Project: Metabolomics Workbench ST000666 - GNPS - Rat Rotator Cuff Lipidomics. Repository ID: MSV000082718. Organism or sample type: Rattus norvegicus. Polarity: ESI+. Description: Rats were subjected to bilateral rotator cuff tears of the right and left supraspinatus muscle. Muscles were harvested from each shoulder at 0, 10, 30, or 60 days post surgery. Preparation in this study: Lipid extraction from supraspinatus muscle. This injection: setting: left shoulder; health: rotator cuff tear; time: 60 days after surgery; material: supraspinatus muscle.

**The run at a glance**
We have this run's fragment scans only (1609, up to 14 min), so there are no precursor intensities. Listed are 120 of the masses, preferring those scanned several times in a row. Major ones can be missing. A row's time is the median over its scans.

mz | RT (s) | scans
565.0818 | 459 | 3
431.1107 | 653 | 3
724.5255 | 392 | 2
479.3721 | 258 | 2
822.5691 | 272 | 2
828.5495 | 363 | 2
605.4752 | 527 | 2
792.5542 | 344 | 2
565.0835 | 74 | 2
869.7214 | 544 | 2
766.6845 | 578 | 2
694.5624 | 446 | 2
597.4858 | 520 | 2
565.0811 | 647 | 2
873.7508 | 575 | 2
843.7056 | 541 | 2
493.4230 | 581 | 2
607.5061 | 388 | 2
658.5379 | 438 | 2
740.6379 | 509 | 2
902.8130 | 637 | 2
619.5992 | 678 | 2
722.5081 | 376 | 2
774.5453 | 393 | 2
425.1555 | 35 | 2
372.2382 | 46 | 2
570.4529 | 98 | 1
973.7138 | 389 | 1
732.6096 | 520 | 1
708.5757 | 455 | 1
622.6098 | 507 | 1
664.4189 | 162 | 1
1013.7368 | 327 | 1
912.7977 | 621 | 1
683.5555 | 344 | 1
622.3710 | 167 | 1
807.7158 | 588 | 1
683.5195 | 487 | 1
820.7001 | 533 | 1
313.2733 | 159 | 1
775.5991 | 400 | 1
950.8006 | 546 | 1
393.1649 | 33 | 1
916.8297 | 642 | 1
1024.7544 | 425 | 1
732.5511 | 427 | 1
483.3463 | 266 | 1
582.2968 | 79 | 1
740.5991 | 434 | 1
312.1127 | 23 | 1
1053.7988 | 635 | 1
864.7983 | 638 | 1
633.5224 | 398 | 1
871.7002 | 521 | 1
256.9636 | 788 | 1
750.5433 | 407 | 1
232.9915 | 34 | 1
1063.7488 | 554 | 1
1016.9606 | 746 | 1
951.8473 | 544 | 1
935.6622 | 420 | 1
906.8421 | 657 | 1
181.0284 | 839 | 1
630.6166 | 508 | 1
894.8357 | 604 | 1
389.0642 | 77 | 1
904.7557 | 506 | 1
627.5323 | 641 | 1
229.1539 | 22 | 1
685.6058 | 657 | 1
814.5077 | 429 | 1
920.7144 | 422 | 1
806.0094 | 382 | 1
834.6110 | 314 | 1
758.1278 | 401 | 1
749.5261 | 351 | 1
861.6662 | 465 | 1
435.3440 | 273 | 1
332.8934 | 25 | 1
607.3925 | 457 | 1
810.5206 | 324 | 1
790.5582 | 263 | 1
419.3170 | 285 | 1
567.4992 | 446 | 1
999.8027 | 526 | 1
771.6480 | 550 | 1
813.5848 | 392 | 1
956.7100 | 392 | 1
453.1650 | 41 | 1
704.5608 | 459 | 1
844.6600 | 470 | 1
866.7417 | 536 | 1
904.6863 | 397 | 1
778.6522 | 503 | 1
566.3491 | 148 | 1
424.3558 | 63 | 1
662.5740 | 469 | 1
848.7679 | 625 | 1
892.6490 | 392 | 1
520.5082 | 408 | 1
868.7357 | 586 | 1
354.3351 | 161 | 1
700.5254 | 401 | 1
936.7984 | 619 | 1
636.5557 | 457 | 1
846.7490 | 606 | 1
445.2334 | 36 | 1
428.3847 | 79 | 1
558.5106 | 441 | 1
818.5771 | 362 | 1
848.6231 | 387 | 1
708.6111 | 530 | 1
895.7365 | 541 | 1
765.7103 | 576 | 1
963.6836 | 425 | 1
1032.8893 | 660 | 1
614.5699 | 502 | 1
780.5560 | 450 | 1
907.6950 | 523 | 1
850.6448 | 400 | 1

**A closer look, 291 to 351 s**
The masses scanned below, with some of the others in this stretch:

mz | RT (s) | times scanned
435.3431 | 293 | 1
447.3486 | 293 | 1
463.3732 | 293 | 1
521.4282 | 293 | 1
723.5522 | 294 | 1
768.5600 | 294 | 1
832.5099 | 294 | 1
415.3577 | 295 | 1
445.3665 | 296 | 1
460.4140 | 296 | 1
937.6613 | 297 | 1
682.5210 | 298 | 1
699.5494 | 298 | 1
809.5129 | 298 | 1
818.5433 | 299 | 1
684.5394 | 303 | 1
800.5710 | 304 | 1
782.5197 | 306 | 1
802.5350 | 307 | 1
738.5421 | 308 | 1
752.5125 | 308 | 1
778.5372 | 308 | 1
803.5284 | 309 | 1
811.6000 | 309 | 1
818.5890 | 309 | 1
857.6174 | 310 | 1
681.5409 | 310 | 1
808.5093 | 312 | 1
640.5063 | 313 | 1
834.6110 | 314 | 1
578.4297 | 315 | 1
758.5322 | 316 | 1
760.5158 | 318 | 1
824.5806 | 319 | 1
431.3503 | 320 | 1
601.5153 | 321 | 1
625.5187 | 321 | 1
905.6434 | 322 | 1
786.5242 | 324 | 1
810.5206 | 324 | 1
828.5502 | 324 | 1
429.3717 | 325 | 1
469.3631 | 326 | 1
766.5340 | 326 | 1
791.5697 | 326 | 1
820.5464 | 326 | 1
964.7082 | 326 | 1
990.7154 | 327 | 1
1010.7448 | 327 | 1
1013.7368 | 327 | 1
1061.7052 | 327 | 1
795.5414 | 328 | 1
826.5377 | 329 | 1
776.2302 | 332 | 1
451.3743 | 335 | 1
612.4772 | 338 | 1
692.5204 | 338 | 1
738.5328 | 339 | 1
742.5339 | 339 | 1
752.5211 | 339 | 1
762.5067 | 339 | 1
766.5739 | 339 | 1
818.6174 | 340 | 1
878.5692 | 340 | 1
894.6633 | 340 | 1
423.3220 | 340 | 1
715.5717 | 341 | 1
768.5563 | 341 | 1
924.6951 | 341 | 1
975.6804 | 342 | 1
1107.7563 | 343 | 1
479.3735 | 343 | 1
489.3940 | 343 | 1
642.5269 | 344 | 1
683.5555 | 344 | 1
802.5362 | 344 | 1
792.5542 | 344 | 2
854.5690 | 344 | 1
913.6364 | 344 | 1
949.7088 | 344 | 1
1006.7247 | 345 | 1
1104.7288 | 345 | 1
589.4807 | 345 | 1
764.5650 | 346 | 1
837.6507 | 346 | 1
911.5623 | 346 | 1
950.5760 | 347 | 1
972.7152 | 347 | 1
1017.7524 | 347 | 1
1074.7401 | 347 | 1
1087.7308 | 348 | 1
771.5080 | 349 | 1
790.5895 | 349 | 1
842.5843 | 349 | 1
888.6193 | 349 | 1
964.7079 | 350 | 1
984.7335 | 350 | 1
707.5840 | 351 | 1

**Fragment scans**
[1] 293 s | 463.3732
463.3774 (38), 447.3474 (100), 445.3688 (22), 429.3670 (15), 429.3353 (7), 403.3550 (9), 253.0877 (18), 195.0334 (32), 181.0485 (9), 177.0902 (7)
Tentative composition C29H51O4+. This scan alone may not settle the call. Estimated probability 0.70.
Assigned peaks:
  177.0902 C11H13O2+
  181.0485 C9H9O4+
  403.3550 C27H47O2+ loss of C2H4O2
  429.3353 C28H45O3+
  445.3688 C29H49O3+ loss of H2O
  447.3474 C28H47O4+ loss of CH4
  463.3774 C29H51O4+ (precursor)
Structure candidates for C29H50O4 [M+H]+, most likely first:
  Alpha-Tocospiro A, CC(=O)C1(O)C(C)=C(C)C(=O)C12CCC(C)(CCCC(C)CCCC(C)CCCC(C)C)O2 10%
  CC(C)C(C)C(C)CC(C)(O)C1=CCC2C3CC(O)C4(O)CC(O)CCC4(C)C3CCC12C 4%
  CC(=O)C12OC(C)(CCCC(C)CCCC(C)CCCC(C)C)CCC1(O)C(=O)C(C)=C2C 3%
  none of these 83%

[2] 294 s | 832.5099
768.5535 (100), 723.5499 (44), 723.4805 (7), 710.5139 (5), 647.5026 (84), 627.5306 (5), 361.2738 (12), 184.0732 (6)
Lipid: PS 40:8 (C46H74NO10P, [M+H]+).
Assigned peaks:
  361.2738 C23H37O3+

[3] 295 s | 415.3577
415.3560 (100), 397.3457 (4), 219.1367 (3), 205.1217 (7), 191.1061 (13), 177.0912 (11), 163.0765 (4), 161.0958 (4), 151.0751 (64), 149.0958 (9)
The ion is C28H47O2+. Estimated probability 0.99.
Assigned peaks:
  149.0958 C10H13O+
  151.0751 C9H11O2+
  161.0958 C11H13O+
  163.0765 C10H11O2+
  177.0912 C11H13O2+
  191.1061 C12H15O2+
  205.1217 C13H17O2+
  219.1367 C14H19O2+ loss of C14H28
  397.3457 C28H45O+ loss of H2O
  415.3560 C28H47O2+ (precursor)
Structure candidates for C28H46O2 [M+H]+, most likely first:
  CC(C)=CCCC(C)CCCC(C)CCCC1(C)CCc2cc(O)c(C)c(C)c2O1 15%
  CC(C)=CCCC(C)CCCC(C)CCCC1(C)CCc2c(C)c(O)cc(C)c2O1 7%
  none of these 78%

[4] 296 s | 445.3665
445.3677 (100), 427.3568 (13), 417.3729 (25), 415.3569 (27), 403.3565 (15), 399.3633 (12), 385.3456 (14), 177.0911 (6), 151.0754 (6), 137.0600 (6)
The ion is C29H49O3+. Estimated probability 0.97. Class: Prenol lipids.
Assigned peaks:
  137.0600 C8H9O2+
  151.0754 C9H11O2+
  177.0911 C11H13O2+
  385.3456 C27H45O+ loss of C2H4O2
  399.3633 C28H47O+ loss of CH2O2
  403.3565 C27H47O2+ loss of C2H2O
  415.3569 C28H47O2+ loss of CH2O
  417.3729 C28H49O2+ loss of CO
  427.3568 C29H47O2+ loss of H2O
  445.3677 C29H49O3+ (precursor)

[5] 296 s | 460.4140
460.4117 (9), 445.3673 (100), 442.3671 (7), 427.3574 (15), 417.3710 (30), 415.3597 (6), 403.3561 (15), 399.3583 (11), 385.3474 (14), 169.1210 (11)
Tentative composition C30H54NO2+. This scan alone may not settle the call. Much of the strong signal is not assigned to this ion.

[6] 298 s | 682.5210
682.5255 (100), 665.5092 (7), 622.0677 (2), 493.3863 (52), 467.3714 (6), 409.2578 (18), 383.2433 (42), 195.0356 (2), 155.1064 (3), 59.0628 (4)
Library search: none. Formula candidates: C39H72NO8+ 0.37.

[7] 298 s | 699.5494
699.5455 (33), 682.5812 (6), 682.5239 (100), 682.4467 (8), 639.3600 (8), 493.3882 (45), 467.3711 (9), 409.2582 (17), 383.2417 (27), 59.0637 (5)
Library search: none. Formula candidates: C45H71N4O2+ 0.12. Mass differences fit NH3 to 682.5239.

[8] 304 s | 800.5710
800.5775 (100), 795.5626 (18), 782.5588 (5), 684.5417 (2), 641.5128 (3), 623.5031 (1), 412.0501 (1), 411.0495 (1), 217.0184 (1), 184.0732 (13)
Tentative composition C44H83NO9P+. This scan alone may not settle the call.

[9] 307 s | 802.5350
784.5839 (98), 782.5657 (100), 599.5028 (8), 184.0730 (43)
Tentative composition C46H77NO8P+.

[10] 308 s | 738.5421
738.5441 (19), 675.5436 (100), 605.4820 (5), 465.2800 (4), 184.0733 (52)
[M+H]+ of PC O-34:5, C42H76NO7P (rule-based lipid annotation).
Assigned peaks:
  184.0733 C5H15NO4P+
  465.2800 C26H42O5P+
  738.5441 C42H77NO7P+ (precursor)

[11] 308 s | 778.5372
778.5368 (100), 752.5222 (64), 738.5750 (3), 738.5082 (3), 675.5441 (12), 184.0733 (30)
Likely formula C44H76NO8P ([M+H]+, ion C44H77NO8P+). Estimated probability 0.92.
Assigned peaks:
  184.0733 C5H15NO4P+
  738.5082 C41H73NO8P+ loss of C3H4
  752.5222 C42H75NO8P+ loss of C2H2
  778.5368 C44H77NO8P+ (precursor)

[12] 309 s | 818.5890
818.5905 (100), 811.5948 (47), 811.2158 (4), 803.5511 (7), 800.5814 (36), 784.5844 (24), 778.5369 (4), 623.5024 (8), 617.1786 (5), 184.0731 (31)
Tentative composition C44H85NO10P+. This scan alone may not settle the call.

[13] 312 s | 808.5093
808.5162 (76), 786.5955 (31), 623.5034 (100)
Level 3: PS 38:6 | C44H74NO10P | [M+H]+.

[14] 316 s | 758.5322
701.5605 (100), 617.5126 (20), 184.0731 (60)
Tentative composition C41H77NO9P+.

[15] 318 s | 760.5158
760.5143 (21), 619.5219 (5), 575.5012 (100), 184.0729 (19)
[M+H]+ of PS 34:2, C40H74NO10P. Estimated probability 1.00.
Assigned peaks:
  184.0729 C5H15NO4P+
  575.5012 C37H67O4+ loss of C3H8NO6P
  619.5219 C39H72O3P+ loss of CH3NO7
  760.5143 C40H75NO10P+ (precursor)

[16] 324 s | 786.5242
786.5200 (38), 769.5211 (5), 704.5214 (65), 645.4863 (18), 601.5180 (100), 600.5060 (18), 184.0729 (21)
Fragments are those of a phosphatidylserine. Mass fits PS 36:3, C42H76NO10P, as [M+H]+. Only the total of carbons and double bonds is known.
Assigned peaks:
  601.5180 C39H69O4+ loss of C3H8NO6P
  645.4863 C36H70O7P+ loss of C6H7NO3
  704.5214 C38H75NO8P+ loss of C4H2O2
  786.5200 C42H77NO10P+ (precursor)

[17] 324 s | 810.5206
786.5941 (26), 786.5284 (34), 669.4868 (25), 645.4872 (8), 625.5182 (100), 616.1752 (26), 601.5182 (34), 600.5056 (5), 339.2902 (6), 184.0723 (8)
Level 3: PS 38:5 | C44H76NO10P | [M+H]+.
Assigned peaks:
  339.2902 C21H39O3+
  601.5182 C39H69O4+
  669.4868 C38H70O7P+ loss of C6H7NO3

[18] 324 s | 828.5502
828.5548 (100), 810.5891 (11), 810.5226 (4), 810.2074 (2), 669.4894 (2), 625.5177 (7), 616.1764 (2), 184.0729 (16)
phosphatidylcholine; PC 40:9; C48H78NO8P; [M+H]+.
Assigned peaks:
  184.0729 C5H15NO4P+
  828.5548 C48H79NO8P+ (precursor)

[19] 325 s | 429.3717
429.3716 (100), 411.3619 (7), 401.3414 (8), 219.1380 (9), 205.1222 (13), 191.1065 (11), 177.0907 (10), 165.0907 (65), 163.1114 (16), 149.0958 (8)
The ion is C29H49O2+. Estimated probability 0.99.
Assigned peaks:
  149.0958 C10H13O+
  163.1114 C11H15O+
  165.0907 C10H13O2+
  177.0907 C11H13O2+
  191.1065 C12H15O2+
  205.1222 C13H17O2+
  219.1380 C14H19O2+
  401.3414 C27H45O2+ loss of C2H4
  411.3619 C29H47O+ loss of H2O
  429.3716 C29H49O2+ (precursor)

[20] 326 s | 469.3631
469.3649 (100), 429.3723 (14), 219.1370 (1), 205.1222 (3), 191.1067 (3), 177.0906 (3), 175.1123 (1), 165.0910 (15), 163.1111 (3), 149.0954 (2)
Likely formula C29H50O3 ([M+Na]+, ion C29H50NaO3+). Estimated probability 0.83.
Assigned peaks:
  149.0954 C10H13O+
  163.1111 C11H15O+
  165.0910 C10H13O2+
  175.1123 C12H15O+
  177.0906 C11H13O2+
  191.1067 C12H15O2+
  205.1222 C13H17O2+
  469.3649 C29H50NaO3+ (precursor)
Structure candidates for C29H50O3 [M+Na]+, most likely first:
  Cc1c(O)c(C)c2c(c1CO)OC(C)(CCCC(C)CCCC(C)CCCC(C)C)CC2 15%
  13-hydroxy-alpha-tocopherol, Cc1c(C)c2c(c(C)c1O)CCC(C)(CCCC(C)CCCC(C)CCCC(C)CO)O2 10%
  Tocopherylquinone, CC1=C(C)C(=O)C(CCC(C)(O)CCCC(C)CCCC(C)CCCC(C)C)=C(C)C1=O 9%
  Cc1c(C)c2c(c(C)c1O)CCC(C)(CCCC(C)CCCC(C)CCCC(C)(C)O)O2 7%
  none of these 59%

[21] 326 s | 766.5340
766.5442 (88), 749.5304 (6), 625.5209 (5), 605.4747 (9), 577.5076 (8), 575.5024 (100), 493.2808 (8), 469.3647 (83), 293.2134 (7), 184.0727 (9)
Tentative composition C43H77NO8P+. Estimated probability 0.74.
Assigned peaks:
  184.0727 C5H15NO4P+
  575.5024 C37H67O4+ loss of C6H10NO4P
  625.5209 C41H69O4+ loss of C2H8NO4P
  766.5442 C43H77NO8P+ (precursor)

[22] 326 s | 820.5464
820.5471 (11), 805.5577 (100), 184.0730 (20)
Tentative composition C46H79NO9P+. Much of the strong signal is not assigned to this ion.

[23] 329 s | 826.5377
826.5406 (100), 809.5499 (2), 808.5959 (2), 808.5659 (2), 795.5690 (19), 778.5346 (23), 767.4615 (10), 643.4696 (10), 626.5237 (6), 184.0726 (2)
Tentative composition C46H78NNaO8P+. This scan alone may not settle the call.

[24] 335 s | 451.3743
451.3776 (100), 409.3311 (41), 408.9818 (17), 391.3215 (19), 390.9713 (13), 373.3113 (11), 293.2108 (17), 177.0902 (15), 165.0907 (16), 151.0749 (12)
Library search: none. Formula candidates: C28H51O4+ 0.36. Mass differences fit C3H6 to 409.3311.

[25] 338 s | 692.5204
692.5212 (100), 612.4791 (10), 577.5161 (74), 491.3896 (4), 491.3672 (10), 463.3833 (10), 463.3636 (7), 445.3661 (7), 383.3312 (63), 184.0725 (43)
Level 3: PC 29:0 | C37H74NO8P | [M+H]+.
Assigned peaks:
  184.0725 C5H15NO4P+
  491.3896 C27H56O5P+
  692.5212 C37H75NO8P+ (precursor)

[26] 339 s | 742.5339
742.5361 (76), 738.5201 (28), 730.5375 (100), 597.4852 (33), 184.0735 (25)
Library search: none. Formula candidates: C41H77NO8P+ 0.76. The first would be C41H76NO8P as [M+H]+.

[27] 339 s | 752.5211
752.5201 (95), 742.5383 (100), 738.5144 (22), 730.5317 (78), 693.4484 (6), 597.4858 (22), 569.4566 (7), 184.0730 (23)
Tentative composition C42H75NO8P+. This scan alone may not settle the call. Much of the strong signal is not assigned to this ion.

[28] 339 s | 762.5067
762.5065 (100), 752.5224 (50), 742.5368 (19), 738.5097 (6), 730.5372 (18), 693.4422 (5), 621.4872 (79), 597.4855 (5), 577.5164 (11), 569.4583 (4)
[M+H]+ of PE 38:7, C43H72NO8P (rule-based lipid annotation).
Assigned peaks:
  577.5164 C37H69O4+ loss of C6H4NO4P
  621.4872 C41H65O4+ loss of C2H8NO4P
  762.5065 C43H73NO8P+ (precursor)

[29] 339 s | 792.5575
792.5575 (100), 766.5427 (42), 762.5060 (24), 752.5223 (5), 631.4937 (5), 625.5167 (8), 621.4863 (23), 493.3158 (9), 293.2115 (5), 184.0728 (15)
Tentative composition C45H79NO8P+.
Assigned peaks:
  184.0728 C5H15NO4P+
  293.2115 C18H29O3+
  752.5223 C42H75NO8P+ loss of C3H4
  762.5060 C43H73NO8P+ loss of C2H6
  766.5427 C43H77NO8P+ loss of C2H2
  792.5575 C45H79NO8P+ (precursor)

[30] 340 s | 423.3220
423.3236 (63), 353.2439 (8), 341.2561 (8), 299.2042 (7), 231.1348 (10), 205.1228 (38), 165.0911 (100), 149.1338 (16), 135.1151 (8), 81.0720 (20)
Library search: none. Formula candidates: C24H43N2O4+ 0.17. Fragments with one fitting formula: 149.1338 C11H17+.

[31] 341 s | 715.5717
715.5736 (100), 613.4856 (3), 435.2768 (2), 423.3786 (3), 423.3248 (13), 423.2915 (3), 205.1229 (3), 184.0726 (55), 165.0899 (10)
Level 3: SM 35:2;O2 | C40H79N2O6P | [M+H]+.
Assigned peaks:
  165.0899 C10H13O2+
  184.0726 C5H15NO4P+
  205.1229 C13H17O2+
  715.5736 C40H80N2O6P+ (precursor)

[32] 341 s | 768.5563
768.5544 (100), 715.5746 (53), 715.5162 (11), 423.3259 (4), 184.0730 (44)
Tentative composition C43H79NO8P+. This scan alone may not settle the call. Estimated probability 0.80.
Assigned peaks:
  184.0730 C5H15NO4P+
  768.5544 C43H79NO8P+ (precursor)

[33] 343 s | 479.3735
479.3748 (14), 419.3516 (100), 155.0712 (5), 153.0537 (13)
Likely formula C29H50O5 ([M+H]+, ion C29H51O5+). This scan alone may not settle the call. Estimated probability 0.70.
Assigned peaks:
  153.0537 C8H9O3+
  155.0712 C8H11O3+
  419.3516 C27H47O3+ loss of C2H4O2
  479.3748 C29H51O5+ (precursor)

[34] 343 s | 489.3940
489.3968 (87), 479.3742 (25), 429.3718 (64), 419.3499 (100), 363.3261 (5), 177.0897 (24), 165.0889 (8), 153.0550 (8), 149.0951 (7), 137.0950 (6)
Tentative composition C31H53O4+. This scan alone may not settle the call. Estimated probability 0.86.
Assigned peaks:
  137.0950 C9H13O+
  149.0951 C10H13O+
  153.0550 C8H9O3+
  363.3261 C24H43O2+ loss of C7H10O2
  419.3499 C27H47O3+ loss of C4H6O
  429.3718 C29H49O2+ loss of C2H4O2
  489.3968 C31H53O4+ (precursor)

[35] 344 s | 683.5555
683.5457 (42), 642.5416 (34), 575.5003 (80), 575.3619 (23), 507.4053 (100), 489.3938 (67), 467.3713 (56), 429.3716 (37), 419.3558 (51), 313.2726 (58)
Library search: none. Formula candidates: C39H75N2O7+ 0.18.

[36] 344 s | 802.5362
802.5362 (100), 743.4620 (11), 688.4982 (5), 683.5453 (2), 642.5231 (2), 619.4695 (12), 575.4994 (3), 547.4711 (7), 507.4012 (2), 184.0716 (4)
[M+H]+ of PC 38:8, C46H76NO8P. Estimated probability 0.95.
Assigned peaks:
  507.4012 C31H55O5+
  547.4711 C35H63O4+
  743.4620 C43H68O8P+ loss of C3H9N
  802.5362 C46H77NO8P+ (precursor)

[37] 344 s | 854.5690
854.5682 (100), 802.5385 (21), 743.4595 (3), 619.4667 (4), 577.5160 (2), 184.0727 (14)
Level 3: PC 42:10 | C50H80NO8P | [M+H]+. Sum composition; the individual chains are not resolved.
Assigned peaks:
  184.0727 C5H15NO4P+
  577.5160 C37H69O4+
  743.4595 C43H68O8P+ loss of C7H13N
  802.5385 C46H77NO8P+ loss of C4H4
  854.5682 C50H81NO8P+ (precursor)

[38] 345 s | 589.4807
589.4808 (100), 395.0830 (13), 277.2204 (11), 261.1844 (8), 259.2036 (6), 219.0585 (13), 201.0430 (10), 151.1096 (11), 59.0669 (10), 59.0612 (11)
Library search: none. No formula scored well. Fragments with one fitting formula: 59.0612 C2H7N2+.

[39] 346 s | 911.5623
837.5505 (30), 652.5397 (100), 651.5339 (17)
Likely the lipid PI 40:6 (C49H83O13P, [M+H]+). Estimated probability 0.76.

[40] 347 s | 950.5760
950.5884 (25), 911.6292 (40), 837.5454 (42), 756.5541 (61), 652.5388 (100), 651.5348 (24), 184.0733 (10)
Tentative composition C49H86NNaO13P+. This ion alone may not settle the call. Estimated probability 0.75.

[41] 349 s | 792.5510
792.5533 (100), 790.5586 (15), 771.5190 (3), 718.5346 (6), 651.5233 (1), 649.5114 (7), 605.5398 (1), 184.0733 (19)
Tentative composition C45H79NO8P+. Estimated probability 0.80. Class: Glycerophospholipids.
Assigned peaks:
  184.0733 C5H15NO4P+
  792.5533 C45H79NO8P+ (precursor)

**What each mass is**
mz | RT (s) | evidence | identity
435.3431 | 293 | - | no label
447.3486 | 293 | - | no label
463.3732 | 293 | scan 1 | tentatively C29H51O4+
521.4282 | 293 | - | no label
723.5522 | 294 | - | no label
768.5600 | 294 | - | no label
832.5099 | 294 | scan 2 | PS 40:8, C46H74NO10P [M+H]+
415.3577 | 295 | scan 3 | C28H47O2+
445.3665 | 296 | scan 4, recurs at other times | C29H49O3+ (perhaps background, or a peak's tail)
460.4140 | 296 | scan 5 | tentatively C30H54NO2+ (the spectrum may be mixed)
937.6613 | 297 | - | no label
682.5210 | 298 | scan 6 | no label
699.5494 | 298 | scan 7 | no label
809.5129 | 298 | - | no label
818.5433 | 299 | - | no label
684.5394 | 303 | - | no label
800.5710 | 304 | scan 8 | tentatively C44H83NO9P+
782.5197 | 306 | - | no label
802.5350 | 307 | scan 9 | tentatively C46H77NO8P+
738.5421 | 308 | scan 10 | PC O-34:5, C42H76NO7P [M+H]+
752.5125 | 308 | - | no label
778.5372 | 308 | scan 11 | probably C44H76NO8P [M+H]+
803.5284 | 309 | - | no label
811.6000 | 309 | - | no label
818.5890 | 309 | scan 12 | tentatively C44H85NO10P+
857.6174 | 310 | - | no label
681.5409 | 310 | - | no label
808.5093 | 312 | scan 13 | PS 38:6, C44H74NO10P [M+H]+
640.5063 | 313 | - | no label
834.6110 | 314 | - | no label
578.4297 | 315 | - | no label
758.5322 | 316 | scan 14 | tentatively C41H77NO9P+
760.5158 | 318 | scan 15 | PS 34:2, C40H74NO10P [M+H]+
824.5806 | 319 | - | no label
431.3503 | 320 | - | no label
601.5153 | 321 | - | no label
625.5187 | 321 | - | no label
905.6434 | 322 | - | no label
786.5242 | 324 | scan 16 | PS 36:3, C42H76NO10P [M+H]+
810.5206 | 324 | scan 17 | PS 38:5, C44H76NO10P [M+H]+
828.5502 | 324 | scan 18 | PC 40:9, C48H78NO8P [M+H]+
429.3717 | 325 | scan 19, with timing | probably [M+H-H2O]+ of the molecule that gives 469.3631 (C29H50O3)
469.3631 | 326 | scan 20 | probably C29H50O3 [M+Na]+
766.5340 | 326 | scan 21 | tentatively C43H77NO8P+
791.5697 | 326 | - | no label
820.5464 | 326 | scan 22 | tentatively C46H79NO9P+ (the spectrum may be mixed)
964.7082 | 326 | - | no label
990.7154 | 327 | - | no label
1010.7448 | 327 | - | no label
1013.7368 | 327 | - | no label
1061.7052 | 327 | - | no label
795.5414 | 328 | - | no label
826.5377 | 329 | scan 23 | tentatively C46H78NNaO8P+
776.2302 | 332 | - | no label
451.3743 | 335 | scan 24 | no label
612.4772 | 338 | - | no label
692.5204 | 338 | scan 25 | PC 29:0, C37H74NO8P [M+H]+
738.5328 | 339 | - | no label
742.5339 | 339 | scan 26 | no label
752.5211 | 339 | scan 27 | tentatively C42H75NO8P+ (the spectrum may be mixed)
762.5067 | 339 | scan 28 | PE 38:7, C43H72NO8P [M+H]+
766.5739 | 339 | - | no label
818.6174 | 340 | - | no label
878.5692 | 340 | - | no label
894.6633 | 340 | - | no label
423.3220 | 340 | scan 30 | no label
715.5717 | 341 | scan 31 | SM 35:2;O2, C40H79N2O6P [M+H]+
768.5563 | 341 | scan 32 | tentatively C43H79NO8P+
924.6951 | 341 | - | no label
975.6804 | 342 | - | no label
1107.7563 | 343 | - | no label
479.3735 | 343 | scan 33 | probably C29H50O5 [M+H]+
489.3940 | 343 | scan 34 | tentatively C31H53O4+
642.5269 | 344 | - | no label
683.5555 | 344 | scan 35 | no label
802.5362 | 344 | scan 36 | PC 38:8, C46H76NO8P [M+H]+
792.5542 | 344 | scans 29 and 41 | tentatively C45H79NO8P+
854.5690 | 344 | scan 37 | PC 42:10, C50H80NO8P [M+H]+
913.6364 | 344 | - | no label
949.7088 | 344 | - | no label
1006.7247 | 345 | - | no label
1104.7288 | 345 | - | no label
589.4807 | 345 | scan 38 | no label
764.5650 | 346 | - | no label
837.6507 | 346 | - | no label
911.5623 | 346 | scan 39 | likely PI 40:6, C49H83O13P [M+H]+
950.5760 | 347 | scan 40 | tentatively C49H86NNaO13P+
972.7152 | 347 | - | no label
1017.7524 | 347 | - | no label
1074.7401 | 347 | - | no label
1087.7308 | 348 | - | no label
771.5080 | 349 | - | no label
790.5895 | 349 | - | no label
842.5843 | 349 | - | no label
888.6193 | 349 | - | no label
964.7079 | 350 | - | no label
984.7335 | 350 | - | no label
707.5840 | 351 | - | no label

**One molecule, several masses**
- At 326 s, 2 masses probably come from one molecule, C29H50O3: 469.3631 [M+Na]+ and 429.3717 [M+H-H2O]+.